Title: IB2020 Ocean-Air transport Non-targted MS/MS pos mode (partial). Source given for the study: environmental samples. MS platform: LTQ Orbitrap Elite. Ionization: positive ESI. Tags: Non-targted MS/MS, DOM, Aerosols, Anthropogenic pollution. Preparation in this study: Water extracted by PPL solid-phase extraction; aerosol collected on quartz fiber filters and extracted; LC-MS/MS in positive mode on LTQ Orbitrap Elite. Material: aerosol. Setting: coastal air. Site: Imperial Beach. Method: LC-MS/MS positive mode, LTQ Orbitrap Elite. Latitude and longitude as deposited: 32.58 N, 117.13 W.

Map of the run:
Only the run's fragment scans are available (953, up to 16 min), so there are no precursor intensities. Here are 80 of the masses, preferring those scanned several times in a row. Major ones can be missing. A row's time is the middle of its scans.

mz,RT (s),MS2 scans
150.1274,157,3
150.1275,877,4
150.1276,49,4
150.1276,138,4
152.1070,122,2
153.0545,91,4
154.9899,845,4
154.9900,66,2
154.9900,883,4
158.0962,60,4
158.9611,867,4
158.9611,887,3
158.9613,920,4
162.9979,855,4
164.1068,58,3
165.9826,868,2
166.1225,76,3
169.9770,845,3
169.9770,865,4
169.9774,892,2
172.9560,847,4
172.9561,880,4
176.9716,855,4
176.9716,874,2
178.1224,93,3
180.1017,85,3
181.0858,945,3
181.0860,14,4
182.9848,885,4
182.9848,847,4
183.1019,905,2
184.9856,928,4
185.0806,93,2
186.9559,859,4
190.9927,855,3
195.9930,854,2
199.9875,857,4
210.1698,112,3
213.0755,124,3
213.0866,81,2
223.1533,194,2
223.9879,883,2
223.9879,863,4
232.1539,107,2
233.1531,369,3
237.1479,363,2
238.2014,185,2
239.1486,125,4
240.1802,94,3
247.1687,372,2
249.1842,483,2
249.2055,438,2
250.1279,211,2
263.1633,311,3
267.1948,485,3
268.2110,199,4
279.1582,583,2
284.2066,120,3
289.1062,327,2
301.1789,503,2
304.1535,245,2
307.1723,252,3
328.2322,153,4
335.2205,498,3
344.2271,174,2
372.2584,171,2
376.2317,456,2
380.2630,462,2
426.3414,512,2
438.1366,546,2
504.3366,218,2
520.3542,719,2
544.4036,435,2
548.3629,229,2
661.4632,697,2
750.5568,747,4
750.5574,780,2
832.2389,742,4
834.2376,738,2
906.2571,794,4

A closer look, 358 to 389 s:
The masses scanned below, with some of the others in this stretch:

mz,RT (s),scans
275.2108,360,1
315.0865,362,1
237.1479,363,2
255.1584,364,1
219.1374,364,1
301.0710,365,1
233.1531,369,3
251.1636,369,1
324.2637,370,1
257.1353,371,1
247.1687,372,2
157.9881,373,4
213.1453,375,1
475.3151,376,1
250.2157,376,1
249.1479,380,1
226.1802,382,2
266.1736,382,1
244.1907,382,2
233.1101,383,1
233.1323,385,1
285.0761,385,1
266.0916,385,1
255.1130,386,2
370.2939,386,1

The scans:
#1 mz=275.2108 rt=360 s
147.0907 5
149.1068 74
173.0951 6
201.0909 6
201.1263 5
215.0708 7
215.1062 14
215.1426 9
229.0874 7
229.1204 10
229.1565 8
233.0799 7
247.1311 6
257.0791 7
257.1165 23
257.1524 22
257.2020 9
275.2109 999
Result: Ion C17H27N2O+, likely [M+H]+ of C17H26N2O; structure open.

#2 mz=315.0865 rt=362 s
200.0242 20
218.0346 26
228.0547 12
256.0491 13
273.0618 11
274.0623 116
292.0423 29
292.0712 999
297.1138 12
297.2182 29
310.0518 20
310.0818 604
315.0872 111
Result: Tentative composition C15H17ClN2NaO2+. Another ion of the same compound would help confirm this. Much of the strong signal is not assigned to this ion.

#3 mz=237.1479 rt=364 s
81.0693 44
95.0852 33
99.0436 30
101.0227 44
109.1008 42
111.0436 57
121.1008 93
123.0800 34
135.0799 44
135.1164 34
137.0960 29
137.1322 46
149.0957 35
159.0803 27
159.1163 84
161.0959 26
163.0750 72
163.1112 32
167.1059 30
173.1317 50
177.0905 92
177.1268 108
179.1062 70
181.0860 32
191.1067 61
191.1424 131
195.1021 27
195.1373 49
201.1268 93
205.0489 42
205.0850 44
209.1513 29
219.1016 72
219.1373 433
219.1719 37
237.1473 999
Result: Ion formula C14H21O3+; adduct and structure open.
Peak formulas, by exact mass: 237.1473 precursor | 219.1373 C14H19O2+ loss of H2O | 201.1268 C14H17O+ loss of 2 H2O | 195.1373 C12H19O2+ loss of C2H2O | 191.1424 C13H19O+ loss of CH2O2 | 191.1067 C12H15O2+ loss of C2H6O | 181.0860 C10H13O3+ loss of C4H8 | 179.1062 C11H15O2+ loss of C3H6O | 177.1268 C12H17O+ loss of C2H4O2 | 177.0905 C11H13O2+ loss of C3H8O | 173.1317 C13H17+ loss of CH2O2 + H2O | 167.1059 C10H15O2+ loss of C4H6O | 163.1112 C11H15O+ loss of C3H6O2 | 163.0750 C10H11O2+ loss of C4H10O | 161.0959 C11H13O+ loss of C3H8O2 | 159.1163 C12H15+ loss of C2H6O3 | 159.0803 C11H11O+ | 149.0957 C10H13O+ loss of C4H8O2 | 137.1322 C10H17+ | 137.0960 C9H13O+ | 135.1164 C10H15+ | 135.0799 C9H11O+ | 123.0800 C8H11O+ | 121.1008 C9H13+ | 111.0436 C6H7O2+ | 109.1008 C8H13+ | 101.0227 C4H5O3+ | 99.0436 C5H7O2+ | 95.0852 C7H11+ | 81.0693 C6H9+

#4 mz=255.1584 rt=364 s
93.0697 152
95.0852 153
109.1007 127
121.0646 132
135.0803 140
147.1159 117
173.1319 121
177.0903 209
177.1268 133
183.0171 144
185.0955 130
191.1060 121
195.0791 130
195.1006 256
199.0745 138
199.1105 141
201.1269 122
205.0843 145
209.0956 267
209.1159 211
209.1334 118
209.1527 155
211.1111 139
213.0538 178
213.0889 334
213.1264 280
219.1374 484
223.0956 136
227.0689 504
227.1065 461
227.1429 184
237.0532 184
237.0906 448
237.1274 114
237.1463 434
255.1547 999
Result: Ion formula C14H23O4+; adduct and structure open. A better scan would help confirm this.

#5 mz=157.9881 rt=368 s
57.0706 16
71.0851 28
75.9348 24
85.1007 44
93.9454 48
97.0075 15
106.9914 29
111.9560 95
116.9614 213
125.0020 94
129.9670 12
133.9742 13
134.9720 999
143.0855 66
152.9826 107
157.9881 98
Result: Reads as inorganic or metal-containing ion.

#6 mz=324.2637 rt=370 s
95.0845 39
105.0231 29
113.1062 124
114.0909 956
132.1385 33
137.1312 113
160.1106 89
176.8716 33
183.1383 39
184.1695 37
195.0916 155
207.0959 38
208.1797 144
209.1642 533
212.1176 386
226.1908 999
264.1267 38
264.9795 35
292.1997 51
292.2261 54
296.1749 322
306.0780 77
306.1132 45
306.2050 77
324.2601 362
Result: Ion C18H34N3O2+, likely [M+H]+ of C18H33N3O2; structure open.
Peak formulas, by exact mass: 324.2601 precursor | 226.1908 C12H24N3O+ loss of C6H10O | 209.1642 C12H21N2O+ | 208.1797 C12H22N3+ | 160.1106 C11H14N+ | 137.1312 C10H17+ | 114.0909 C6H12NO+ | 113.1062 C6H13N2+
Chance of each structure for C18H33N3O2 [M+H]+: CCCCCC(=O)NCCCCCC(=O)NCCCCCC#N (in silico), p=0.10 | other, p=0.90

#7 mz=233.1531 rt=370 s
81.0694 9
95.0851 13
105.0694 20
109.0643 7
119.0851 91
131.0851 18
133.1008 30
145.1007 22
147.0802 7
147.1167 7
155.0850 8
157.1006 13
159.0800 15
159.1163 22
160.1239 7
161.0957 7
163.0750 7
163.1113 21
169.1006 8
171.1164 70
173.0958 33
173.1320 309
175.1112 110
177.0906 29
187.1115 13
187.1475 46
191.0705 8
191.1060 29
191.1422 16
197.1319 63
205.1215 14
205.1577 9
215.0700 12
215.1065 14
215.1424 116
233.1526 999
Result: Ion formula C15H21O2+; adduct and structure open.
Peak formulas, by exact mass: 233.1526 precursor | 215.1424 C15H19O+ loss of H2O | 205.1215 C13H17O2+ loss of C2H4 | 197.1319 C15H17+ loss of 2 H2O | 191.1422 C13H19O+ loss of C2H2O | 191.1060 C12H15O2+ loss of C3H6 | 187.1475 C14H19+ loss of CH2O2 | 187.1115 C13H15O+ loss of C2H6O | 177.0906 C11H13O2+ loss of C4H8 | 175.1112 C12H15O+ loss of C3H6O | 173.1320 C13H17+ loss of C2H4O2 | 173.0958 C12H13O+ loss of C3H8O | 171.1164 C13H15+ loss of C2H6O2 | 163.1113 C11H15O+ loss of C4H6O | 159.1163 C12H15+ loss of C3H6O2 | 159.0800 C11H11O+ loss of C4H10O | 157.1006 C12H13+ loss of C3H8O2 | 145.1007 C11H13+ loss of C4H8O2 | 133.1008 C10H13+ | 131.0851 C10H11+ | 119.0851 C9H11+ | 105.0694 C8H9+ | 95.0851 C7H11+

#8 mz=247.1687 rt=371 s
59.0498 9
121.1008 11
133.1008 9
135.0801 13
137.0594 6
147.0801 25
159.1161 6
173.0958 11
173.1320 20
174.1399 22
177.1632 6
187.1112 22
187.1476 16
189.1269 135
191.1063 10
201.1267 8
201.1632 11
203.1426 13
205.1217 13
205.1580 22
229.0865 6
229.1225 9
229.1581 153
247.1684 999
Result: Ion formula C16H23O2+; adduct and structure open.
Peak formulas, by exact mass: 247.1684 precursor | 229.1581 C16H21O+ loss of H2O | 205.1580 C14H21O+ loss of C2H2O | 205.1217 C13H17O2+ loss of C3H6 | 203.1426 C14H19O+ loss of C2H4O | 201.1632 C15H21+ loss of CH2O2 | 201.1267 C14H17O+ loss of C2H6O | 191.1063 C12H15O2+ loss of C4H8 | 189.1269 C13H17O+ loss of C3H6O | 187.1476 C14H19+ loss of C2H4O2 | 187.1112 C13H15O+ loss of C3H8O | 177.1632 C13H21+ loss of C3H2O2 | 174.1399 C13H18+• | 173.1320 C13H17+ loss of C3H6O2 | 173.0958 C12H13O+ loss of C4H10O | 147.0801 C10H11O+ | 135.0801 C9H11O+ | 133.1008 C10H13+ | 121.1008 C9H13+ | 59.0498 C3H7O+

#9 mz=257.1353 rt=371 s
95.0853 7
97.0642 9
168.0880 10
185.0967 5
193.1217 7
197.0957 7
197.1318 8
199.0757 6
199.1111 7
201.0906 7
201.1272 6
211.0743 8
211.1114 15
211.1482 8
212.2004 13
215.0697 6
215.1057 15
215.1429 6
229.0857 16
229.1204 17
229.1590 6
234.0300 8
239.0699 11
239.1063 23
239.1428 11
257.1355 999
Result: Ion formula C11H22NaO5+; adduct and structure open. Another ion of the same compound would help confirm this.

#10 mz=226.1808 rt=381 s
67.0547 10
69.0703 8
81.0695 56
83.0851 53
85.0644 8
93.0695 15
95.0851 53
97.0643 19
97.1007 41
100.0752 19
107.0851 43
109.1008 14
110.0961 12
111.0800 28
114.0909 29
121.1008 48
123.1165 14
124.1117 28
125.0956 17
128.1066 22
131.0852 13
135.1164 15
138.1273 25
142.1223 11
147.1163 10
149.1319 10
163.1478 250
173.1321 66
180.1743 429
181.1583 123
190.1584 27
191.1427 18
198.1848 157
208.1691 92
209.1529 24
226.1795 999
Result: Neutral losses: H2O to 208.1691, CO to 198.1848, CH3NO to 181.1583, CH2O2 to 180.1743. Small ions: 163.1478 C12H19+, 138.1273 C9H16N+, 128.1066 C7H14NO+, 124.1117 C8H14N+, 121.1008 C9H13+, 114.0909 C6H12NO+, 111.0800 C7H11O+, 107.0851 C8H11+, 97.1007 C7H13+, 95.0851 C7H11+, 83.0851 C6H11+, 81.0695 C6H9+.

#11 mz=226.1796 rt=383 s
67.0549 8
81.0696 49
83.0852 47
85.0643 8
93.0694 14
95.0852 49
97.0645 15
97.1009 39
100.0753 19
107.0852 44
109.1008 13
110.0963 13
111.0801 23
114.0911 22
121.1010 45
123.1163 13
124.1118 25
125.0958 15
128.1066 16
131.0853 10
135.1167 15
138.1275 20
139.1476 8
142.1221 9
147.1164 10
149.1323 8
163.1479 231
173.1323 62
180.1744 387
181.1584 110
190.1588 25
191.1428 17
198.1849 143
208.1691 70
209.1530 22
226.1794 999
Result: Ion formula C13H24NO2+; adduct and structure open.
Peak formulas, by exact mass: 226.1794 precursor | 209.1530 C13H21O2+ loss of NH3 | 208.1691 C13H22NO+ loss of H2O | 198.1849 C12H24NO+ loss of CO | 191.1428 C13H19O+ loss of H2O + NH3 | 190.1588 C13H20N+ loss of 2 H2O | 181.1584 C12H21O+ loss of CH3NO | 180.1744 C12H22N+ loss of CH2O2 | 173.1323 C13H17+ loss of 2 H2O + NH3 | 163.1479 C12H19+ loss of CH5NO2 | 138.1275 C9H16N+ loss of C4H8O2 | 128.1066 C7H14NO+ loss of C6H10O | 124.1118 C8H14N+ | 121.1010 C9H13+ | 114.0911 C6H12NO+ | 111.0801 C7H11O+ | 107.0852 C8H11+ | 100.0753 C5H10NO+ | 97.1009 C7H13+ | 95.0852 C7H11+ | 83.0852 C6H11+ | 81.0696 C6H9+

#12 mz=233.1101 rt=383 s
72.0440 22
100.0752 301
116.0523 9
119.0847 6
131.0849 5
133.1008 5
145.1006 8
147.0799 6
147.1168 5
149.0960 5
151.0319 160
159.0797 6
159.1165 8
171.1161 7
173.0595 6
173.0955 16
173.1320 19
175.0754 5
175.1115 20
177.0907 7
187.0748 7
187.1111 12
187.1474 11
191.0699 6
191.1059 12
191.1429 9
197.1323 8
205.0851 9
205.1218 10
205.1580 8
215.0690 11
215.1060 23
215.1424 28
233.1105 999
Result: Tentative composition C13H17N2S+. A better scan would help confirm this.

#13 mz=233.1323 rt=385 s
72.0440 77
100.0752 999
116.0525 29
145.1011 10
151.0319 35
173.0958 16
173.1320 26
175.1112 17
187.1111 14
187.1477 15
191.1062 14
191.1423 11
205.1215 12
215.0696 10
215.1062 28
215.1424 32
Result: Small ions: 100.0752 C5H10NO+, 72.0440 C3H6NO+.

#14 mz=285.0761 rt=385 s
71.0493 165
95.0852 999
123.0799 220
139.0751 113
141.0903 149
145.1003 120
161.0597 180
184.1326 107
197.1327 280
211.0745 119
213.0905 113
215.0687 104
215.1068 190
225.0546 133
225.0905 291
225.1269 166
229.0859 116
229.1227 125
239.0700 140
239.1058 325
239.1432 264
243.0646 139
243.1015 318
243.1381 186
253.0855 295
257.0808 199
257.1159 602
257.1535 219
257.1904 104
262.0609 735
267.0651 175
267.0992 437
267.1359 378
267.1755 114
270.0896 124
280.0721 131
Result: Neutral losses: H2O to 267.0651, CO to 257.0808, C2H2O to 243.0646, CH2O2 to 239.0700. Small ions: 145.1003 C11H13+, 71.0493 C4H7O+.

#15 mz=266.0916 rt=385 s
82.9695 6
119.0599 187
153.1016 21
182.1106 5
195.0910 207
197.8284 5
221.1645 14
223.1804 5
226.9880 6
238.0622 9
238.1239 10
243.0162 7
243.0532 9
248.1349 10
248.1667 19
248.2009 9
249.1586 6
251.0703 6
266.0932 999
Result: Ranked ion formulas (unconfirmed): C15H12N3O2+, score 0.43. Small ions: 119.0599 C7H7N2+.

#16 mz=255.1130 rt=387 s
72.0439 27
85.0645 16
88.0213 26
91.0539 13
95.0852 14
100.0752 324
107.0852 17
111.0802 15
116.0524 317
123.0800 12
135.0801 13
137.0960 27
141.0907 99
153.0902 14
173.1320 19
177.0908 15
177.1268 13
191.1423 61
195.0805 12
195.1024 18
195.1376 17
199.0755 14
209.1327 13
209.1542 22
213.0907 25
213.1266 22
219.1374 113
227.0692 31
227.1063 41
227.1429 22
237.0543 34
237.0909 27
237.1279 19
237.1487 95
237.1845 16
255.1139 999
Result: Neutral losses: HCl to 219.1374. Small ions: 173.1320 C13H17+, 141.0907 C8H13O2+, 137.0960 C9H13O+, 107.0852 C8H11+, 100.0752 C5H10NO+, 72.0439 C3H6NO+.

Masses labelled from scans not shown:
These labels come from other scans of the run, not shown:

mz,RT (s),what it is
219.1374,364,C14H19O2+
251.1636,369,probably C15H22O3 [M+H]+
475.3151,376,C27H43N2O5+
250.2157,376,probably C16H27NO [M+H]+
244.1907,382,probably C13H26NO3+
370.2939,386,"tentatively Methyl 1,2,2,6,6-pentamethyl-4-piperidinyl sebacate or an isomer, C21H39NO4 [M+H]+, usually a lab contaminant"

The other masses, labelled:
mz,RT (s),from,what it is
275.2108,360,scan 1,probably C17H26N2O [M+H]+
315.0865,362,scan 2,tentatively C15H17ClN2NaO2+ (the spectrum may be mixed)
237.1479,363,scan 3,C14H21O3+
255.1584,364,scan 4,probably C14H23O4+
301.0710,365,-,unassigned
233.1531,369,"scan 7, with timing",probably [M+H-H2O]+ of the molecule that gives 251.1636 (C15H22O3)
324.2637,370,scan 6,probably C18H33N3O2 [M+H]+
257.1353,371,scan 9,probably C11H22NaO5+
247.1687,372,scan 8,C16H23O2+
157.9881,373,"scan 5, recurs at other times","probably an inorganic or metal-containing ion (perhaps background, or a peak's tail)"
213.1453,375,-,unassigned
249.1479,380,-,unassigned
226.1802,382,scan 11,C13H24NO2+
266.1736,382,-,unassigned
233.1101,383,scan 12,tentatively C13H17N2S+
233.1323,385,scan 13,unassigned
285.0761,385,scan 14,unassigned
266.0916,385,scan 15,unassigned
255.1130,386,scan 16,unassigned

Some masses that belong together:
- At 369 s, 2 masses probably come from one molecule, C15H22O3: 251.1636 [M+H]+ and 233.1531 [M+H-H2O]+.